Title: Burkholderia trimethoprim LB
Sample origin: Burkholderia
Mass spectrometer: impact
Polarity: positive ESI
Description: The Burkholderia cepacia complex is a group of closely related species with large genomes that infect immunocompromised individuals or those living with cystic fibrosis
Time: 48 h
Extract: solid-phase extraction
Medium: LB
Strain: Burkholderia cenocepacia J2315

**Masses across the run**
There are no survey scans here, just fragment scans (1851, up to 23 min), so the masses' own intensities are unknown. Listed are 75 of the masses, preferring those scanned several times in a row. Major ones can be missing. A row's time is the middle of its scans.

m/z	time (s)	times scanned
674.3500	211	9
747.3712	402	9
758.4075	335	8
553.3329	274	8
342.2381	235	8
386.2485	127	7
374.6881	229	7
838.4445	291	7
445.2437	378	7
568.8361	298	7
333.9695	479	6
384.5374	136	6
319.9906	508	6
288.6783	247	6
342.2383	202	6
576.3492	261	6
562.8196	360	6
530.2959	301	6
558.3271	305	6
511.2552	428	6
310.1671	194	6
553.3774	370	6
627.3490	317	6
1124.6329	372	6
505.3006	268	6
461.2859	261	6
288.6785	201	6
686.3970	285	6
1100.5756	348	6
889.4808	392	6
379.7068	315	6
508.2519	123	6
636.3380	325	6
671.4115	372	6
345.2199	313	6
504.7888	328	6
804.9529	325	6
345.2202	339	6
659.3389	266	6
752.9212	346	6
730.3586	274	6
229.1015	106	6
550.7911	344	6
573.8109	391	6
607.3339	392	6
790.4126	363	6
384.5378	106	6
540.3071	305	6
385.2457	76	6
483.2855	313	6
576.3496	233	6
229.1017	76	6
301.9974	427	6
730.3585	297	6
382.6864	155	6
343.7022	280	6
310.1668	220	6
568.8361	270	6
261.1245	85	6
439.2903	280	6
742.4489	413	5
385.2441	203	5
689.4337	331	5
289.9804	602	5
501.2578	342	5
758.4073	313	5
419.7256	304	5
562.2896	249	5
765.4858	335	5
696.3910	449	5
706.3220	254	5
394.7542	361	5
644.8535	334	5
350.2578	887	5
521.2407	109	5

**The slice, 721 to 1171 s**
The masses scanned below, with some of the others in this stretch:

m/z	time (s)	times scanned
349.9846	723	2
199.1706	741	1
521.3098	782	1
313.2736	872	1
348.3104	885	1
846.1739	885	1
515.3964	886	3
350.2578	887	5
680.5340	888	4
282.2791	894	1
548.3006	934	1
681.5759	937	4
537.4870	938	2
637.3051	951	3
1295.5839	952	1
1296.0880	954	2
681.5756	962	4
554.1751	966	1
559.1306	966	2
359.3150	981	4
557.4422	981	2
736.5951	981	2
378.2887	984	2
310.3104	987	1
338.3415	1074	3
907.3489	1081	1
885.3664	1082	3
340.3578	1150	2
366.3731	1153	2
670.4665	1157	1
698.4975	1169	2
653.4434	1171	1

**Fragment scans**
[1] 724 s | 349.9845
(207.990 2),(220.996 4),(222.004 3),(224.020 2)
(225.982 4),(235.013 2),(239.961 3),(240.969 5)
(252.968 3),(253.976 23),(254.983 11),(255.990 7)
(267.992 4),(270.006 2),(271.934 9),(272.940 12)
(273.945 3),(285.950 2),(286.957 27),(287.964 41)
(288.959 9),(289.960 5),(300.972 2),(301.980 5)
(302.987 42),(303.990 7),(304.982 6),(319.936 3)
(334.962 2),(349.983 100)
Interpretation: Reads as inorganic or metal-containing ion. Estimated probability 0.80.

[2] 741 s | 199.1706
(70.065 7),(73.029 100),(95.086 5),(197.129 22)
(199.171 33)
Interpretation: Probably FA 12:1, C12H22O2, as [M+H]+. Estimated probability 0.85.
Annotated peaks: m/z 73.029 C3H5O2+ (loss of C9H18); m/z 95.086 C7H11+ (loss of C5H12O2); m/z 199.171 C12H23O2+ precursor

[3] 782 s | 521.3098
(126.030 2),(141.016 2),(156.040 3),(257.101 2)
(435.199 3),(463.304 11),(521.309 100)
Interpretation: Best ion formula, uncertain: C27H46NaO8+. Estimated probability 0.78.
Structure candidates for C27H46O8 [M+Na]+, most likely first: CCCCCCCCCc1ccc(OCCOCCOCCOCCOCCOCC(=O)O)cc1: 0.24; CCC(C)CCC(CC)c1ccc(OCCOCCOCCOCCOCCOCC(=O)O)cc1: 0.04; something else: 0.72
Annotated peaks: m/z 141.016 C4H6NaO4+; m/z 435.199 C21H32NaO8+ (loss of C6H14); m/z 521.309 C27H46NaO8+ precursor

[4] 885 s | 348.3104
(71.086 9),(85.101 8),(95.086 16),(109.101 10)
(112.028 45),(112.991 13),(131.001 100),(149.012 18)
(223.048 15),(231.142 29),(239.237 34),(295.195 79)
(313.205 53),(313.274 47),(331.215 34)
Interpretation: Ion formula C19H42NO4+; adduct and structure open. Much of the strong signal is not assigned to this ion.

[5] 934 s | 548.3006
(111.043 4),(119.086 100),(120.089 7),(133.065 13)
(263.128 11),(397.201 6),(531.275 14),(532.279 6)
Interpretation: Neutral losses: NH3 to 531.275. Formula candidates: C25H46N3O8S+ 0.13. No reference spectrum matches.

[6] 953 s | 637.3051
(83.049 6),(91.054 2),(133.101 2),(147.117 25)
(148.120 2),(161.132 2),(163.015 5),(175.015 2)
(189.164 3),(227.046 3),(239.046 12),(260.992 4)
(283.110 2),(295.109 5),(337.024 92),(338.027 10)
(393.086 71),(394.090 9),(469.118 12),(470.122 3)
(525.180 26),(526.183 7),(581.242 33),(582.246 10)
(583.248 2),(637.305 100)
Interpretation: Best ion formula, uncertain: C33H51O8P2+. Estimated probability 0.58.
Structure candidates for C33H50O8P2 [M+H]+, most likely first: CC(C)(C)c1ccc(OP2(=O)OCC3(CO2)COP(=O)(Oc2ccc(C(C)(C)C)cc2C(C)(C)C)OC3)c(C(C)(C)C)c1: 0.47; something else: 0.53
Annotated peaks: m/z 83.049 C5H7O+; m/z 147.117 C11H15+; m/z 163.015 C5H8O4P+; m/z 393.086 C15H23O8P2+; m/z 469.118 C21H27O8P2+ (loss of C12H24); m/z 525.180 C25H35O8P2+ (loss of C8H16); m/z 581.242 C29H43O8P2+ (loss of C4H8); m/z 637.305 C33H51O8P2+ precursor

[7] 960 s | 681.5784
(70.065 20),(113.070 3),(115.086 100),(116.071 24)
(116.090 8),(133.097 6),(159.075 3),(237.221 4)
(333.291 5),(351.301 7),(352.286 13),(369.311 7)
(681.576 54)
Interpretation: Tentatively CCCCCCCCCCCCCC(CC(=O)NC(CCCN)C(=O)O)OC(=O)CC(O)CCCCCCCC1CC1CCCCCC or a related isomer (C40H76N2O6, [M+H]+). Estimated probability 0.53.
Annotated peaks: m/z 70.065 C4H8N+; m/z 115.086 C5H11N2O+; m/z 116.071 C5H10NO2+; m/z 133.097 C5H13N2O2+; m/z 237.221 C16H29O+; m/z 333.291 C21H37N2O+; m/z 351.301 C21H39N2O2+; m/z 352.286 C21H38NO3+; m/z 369.311 C21H41N2O3+; m/z 681.576 C40H77N2O6+ precursor

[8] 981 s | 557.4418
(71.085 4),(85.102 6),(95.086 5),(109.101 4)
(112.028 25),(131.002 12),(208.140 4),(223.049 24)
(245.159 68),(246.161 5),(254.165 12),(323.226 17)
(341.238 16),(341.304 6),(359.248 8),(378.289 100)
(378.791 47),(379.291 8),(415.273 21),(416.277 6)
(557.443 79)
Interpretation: Fragments with one fitting formula: 95.086 C7H11+, 85.102 C6H13+. Formula: undetermined. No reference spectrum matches.

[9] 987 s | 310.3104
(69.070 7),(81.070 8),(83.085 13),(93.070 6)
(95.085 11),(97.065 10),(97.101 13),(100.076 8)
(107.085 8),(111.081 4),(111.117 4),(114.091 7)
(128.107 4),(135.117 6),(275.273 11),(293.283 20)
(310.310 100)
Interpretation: Probably FA 20:1 amide, C20H39NO, as [M+H]+. Estimated probability 0.89.
Annotated peaks: m/z 69.070 C5H9+; m/z 81.070 C6H9+; m/z 83.085 C6H11+; m/z 93.070 C7H9+; m/z 95.085 C7H11+; m/z 97.065 C6H9O+; m/z 97.101 C7H13+; m/z 100.076 C5H10NO+; m/z 107.085 C8H11+; m/z 111.081 C7H11O+ (loss of C13H29N); m/z 111.117 C8H15+ (loss of C12H25NO); m/z 114.091 C6H12NO+ (loss of C14H28); m/z 128.107 C7H14NO+ (loss of C13H26); m/z 135.117 C10H15+; m/z 275.273 C20H35+ (loss of H2O + NH3); m/z 293.283 C20H37O+ (loss of NH3); m/z 310.310 C20H40NO+ precursor

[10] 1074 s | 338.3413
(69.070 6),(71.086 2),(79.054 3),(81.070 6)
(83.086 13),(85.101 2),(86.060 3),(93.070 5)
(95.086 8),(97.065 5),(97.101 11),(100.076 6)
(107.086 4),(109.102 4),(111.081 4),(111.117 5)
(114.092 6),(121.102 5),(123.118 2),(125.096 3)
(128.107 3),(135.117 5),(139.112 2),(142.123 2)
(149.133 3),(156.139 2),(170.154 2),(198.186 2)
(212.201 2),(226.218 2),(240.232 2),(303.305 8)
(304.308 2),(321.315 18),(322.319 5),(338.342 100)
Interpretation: Ion C22H44NO+, likely [M+H]+ of C22H43NO; structure open. Estimated probability 0.96.
Annotated peaks: m/z 69.070 C5H9+; m/z 71.086 C5H11+; m/z 79.054 C6H7+; m/z 81.070 C6H9+; m/z 83.086 C6H11+; m/z 85.101 C6H13+; m/z 86.060 C4H8NO+; m/z 93.070 C7H9+; m/z 95.086 C7H11+; m/z 97.065 C6H9O+; m/z 97.101 C7H13+; m/z 100.076 C5H10NO+; m/z 107.086 C8H11+; m/z 109.102 C8H13+; m/z 111.081 C7H11O+; m/z 111.117 C8H15+; m/z 114.092 C6H12NO+; m/z 121.102 C9H13+; m/z 123.118 C9H15+; m/z 125.096 C8H13O+; m/z 128.107 C7H14NO+; m/z 135.117 C10H15+; m/z 139.112 C9H15O+ (loss of C13H29N); m/z 142.123 C8H16NO+ (loss of C14H28); m/z 149.133 C11H17+; m/z 156.139 C9H18NO+ (loss of C13H26); m/z 170.154 C10H20NO+ (loss of C12H24); m/z 198.186 C12H24NO+ (loss of C10H20); m/z 212.201 C13H26NO+ (loss of C9H18); m/z 226.218 C14H28NO+ (loss of C8H16); m/z 240.232 C15H30NO+ (loss of C7H14); m/z 303.305 C22H39+ (loss of H2O + NH3); m/z 321.315 C22H41O+ (loss of NH3); m/z 338.342 C22H44NO+ precursor

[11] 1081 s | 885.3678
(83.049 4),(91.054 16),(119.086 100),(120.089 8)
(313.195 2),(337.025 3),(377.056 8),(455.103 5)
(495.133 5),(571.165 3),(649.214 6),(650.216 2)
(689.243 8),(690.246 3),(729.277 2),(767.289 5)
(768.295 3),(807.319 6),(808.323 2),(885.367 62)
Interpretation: Tentatively CC(C)(c1ccccc1)c1ccc(OP2(=O)OCC3(CO2)COP(=O)(Oc2ccc(C(C)(C)c4ccccc4)cc2C(C)(C)c2ccccc2)OC3)c(C(C)(C)c2ccccc2)c1 (C53H58O8P2, [M+H]+). This scan alone may not settle the call. Estimated probability 0.51.
Structure candidates for C53H58O8P2 [M+H]+, most likely first: CC(C)(c1ccccc1)c1ccc(OP2(=O)OCC3(CO2)COP(=O)(Oc2ccc(C(C)(C)c4ccccc4)cc2C(C)(C)c2ccccc2)OC3)c(C(C)(C)c2ccccc2)c1: 0.51; something else: 0.49
Annotated peaks: m/z 91.054 C7H7+; m/z 119.086 C9H11+; m/z 807.319 C47H53O8P2+ (loss of C6H6); m/z 885.367 C53H59O8P2+ precursor

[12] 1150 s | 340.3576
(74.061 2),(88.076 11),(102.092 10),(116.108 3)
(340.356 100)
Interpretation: Tentatively Docosanamide, CCCCCCCCCCCCCCCCCCCCCC(N)=O or a related isomer (C22H45NO, [M+H]+). Estimated probability 0.69.
Annotated peaks: m/z 74.061 C3H8NO+; m/z 88.076 C4H10NO+; m/z 102.092 C5H12NO+; m/z 116.108 C6H14NO+; m/z 340.356 C22H46NO+ precursor

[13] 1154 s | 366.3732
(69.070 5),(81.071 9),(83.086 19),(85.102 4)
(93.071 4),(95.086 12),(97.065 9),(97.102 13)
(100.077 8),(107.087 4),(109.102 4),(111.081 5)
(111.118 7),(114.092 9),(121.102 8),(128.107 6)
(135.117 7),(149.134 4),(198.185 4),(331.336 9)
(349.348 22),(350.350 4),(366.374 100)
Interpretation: A weak lead: FA 24:1 amide, C24H47NO, [M+H]+. Estimated probability 0.57.
Annotated peaks: m/z 69.070 C5H9+; m/z 81.071 C6H9+; m/z 83.086 C6H11+; m/z 85.102 C6H13+; m/z 93.071 C7H9+; m/z 95.086 C7H11+; m/z 97.065 C6H9O+; m/z 97.102 C7H13+; m/z 100.077 C5H10NO+; m/z 107.087 C8H11+; m/z 109.102 C8H13+; m/z 111.081 C7H11O+; m/z 111.118 C8H15+; m/z 114.092 C6H12NO+; m/z 121.102 C9H13+; m/z 128.107 C7H14NO+; m/z 135.117 C10H15+; m/z 149.134 C11H17+; m/z 198.185 C12H24NO+ (loss of C12H24); m/z 331.336 C24H43+ (loss of H2O + NH3); m/z 349.348 C24H45O+ (loss of NH3); m/z 366.374 C24H48NO+ precursor

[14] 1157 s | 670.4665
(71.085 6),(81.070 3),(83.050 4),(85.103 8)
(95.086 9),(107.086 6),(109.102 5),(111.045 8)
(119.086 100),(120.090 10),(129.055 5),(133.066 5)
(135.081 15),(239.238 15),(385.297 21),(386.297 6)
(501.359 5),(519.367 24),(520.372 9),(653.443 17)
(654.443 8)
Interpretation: Best ion formula, uncertain: C40H64NO7+. Estimated probability 0.70.
Structure candidates for C40H60O7 [M+NH4]+, most likely first: CCCCCCCCCCCCCCCC(=O)OCC(O)C1OC(c2ccc(C)c(C)c2)OC2COC(c3ccc(C)c(C)c3)OC21 (in silico): 0.11; CCCCCCCCCCCCCCCC(=O)OC(CO)C1OC(c2ccc(C)c(C)c2)OC2COC(c3ccc(C)c(C)c3)OC21 (in silico): 0.03; something else: 0.86
Annotated peaks: m/z 71.085 C5H11+; m/z 85.103 C6H13+; m/z 95.086 C7H11+; m/z 107.086 C8H11+; m/z 109.102 C8H13+; m/z 111.045 C6H7O2+; m/z 119.086 C9H11+; m/z 129.055 C6H9O3+; m/z 133.066 C9H9O+; m/z 135.081 C9H11O+; m/z 239.238 C16H31O+; m/z 385.297 C22H41O5+; m/z 501.359 C31H49O5+ (loss of C9H15NO2); m/z 519.367 C31H51O6+ (loss of C9H13NO); m/z 653.443 C40H61O7+ (loss of NH3)

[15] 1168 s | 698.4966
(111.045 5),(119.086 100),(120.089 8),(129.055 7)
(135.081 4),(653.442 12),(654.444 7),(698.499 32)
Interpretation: Neutral losses: C2H7N to 653.442. Fragments with one fitting formula: 119.086 C9H11+. Formula: undetermined. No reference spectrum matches.

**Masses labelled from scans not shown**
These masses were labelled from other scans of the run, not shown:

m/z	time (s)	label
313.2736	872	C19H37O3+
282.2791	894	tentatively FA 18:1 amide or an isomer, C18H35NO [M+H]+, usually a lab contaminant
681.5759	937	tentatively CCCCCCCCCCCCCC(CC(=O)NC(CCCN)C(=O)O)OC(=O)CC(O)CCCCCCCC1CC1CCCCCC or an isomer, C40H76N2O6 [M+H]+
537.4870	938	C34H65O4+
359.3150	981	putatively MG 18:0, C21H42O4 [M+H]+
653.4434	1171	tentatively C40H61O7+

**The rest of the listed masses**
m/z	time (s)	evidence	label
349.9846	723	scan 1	probably an inorganic or metal-containing ion
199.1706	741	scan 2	likely FA 12:1, C12H22O2 [M+H]+
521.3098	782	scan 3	tentatively C27H46NaO8+
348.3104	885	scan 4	probably C19H42NO4+ (the spectrum may be mixed)
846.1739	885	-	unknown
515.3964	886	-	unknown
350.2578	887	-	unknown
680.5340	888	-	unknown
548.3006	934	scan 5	unknown
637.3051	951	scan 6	tentatively C33H51O8P2+
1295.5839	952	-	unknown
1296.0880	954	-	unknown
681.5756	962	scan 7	tentatively CCCCCCCCCCCCCC(CC(=O)NC(CCCN)C(=O)O)OC(=O)CC(O)CCCCCCCC1CC1CCCCCC or an isomer, C40H76N2O6 [M+H]+
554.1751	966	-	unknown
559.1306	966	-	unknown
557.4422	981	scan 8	unknown
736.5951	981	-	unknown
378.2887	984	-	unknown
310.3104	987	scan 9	likely FA 20:1 amide, C20H39NO [M+H]+, usually a lab contaminant
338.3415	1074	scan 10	probably C22H43NO [M+H]+
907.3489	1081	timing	probably [M+Na]+ of the molecule that gives 885.3664 (C53H58O8P2), usually a lab contaminant
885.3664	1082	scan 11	tentatively CC(C)(c1ccccc1)c1ccc(OP2(=O)OCC3(CO2)COP(=O)(Oc2ccc(C(C)(C)c4ccccc4)cc2C(C)(C)c2ccccc2)OC3)c(C(C)(C)c2ccccc2)c1, C53H58O8P2 [M+H]+, usually a lab contaminant
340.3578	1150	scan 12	tentatively Docosanamide or an isomer, C22H45NO [M+H]+, usually a lab contaminant
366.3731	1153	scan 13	tentatively FA 24:1 amide, C24H47NO [M+H]+, usually a lab contaminant
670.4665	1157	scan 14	tentatively C40H64NO7+
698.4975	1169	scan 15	unknown

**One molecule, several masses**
- At 1082 s, 2 masses probably come from one molecule, tentatively CC(C)(c1ccccc1)c1ccc(OP2(=O)OCC3(CO2)COP(=O)(Oc2ccc(C(C)(C)c4ccccc4)cc2C(C)(C)c2ccccc2)OC3)c(C(C)(C)c2ccccc2)c1 (C53H58O8P2), usually a lab contaminant: 885.3664 [M+H]+ and 907.3489 [M+Na]+.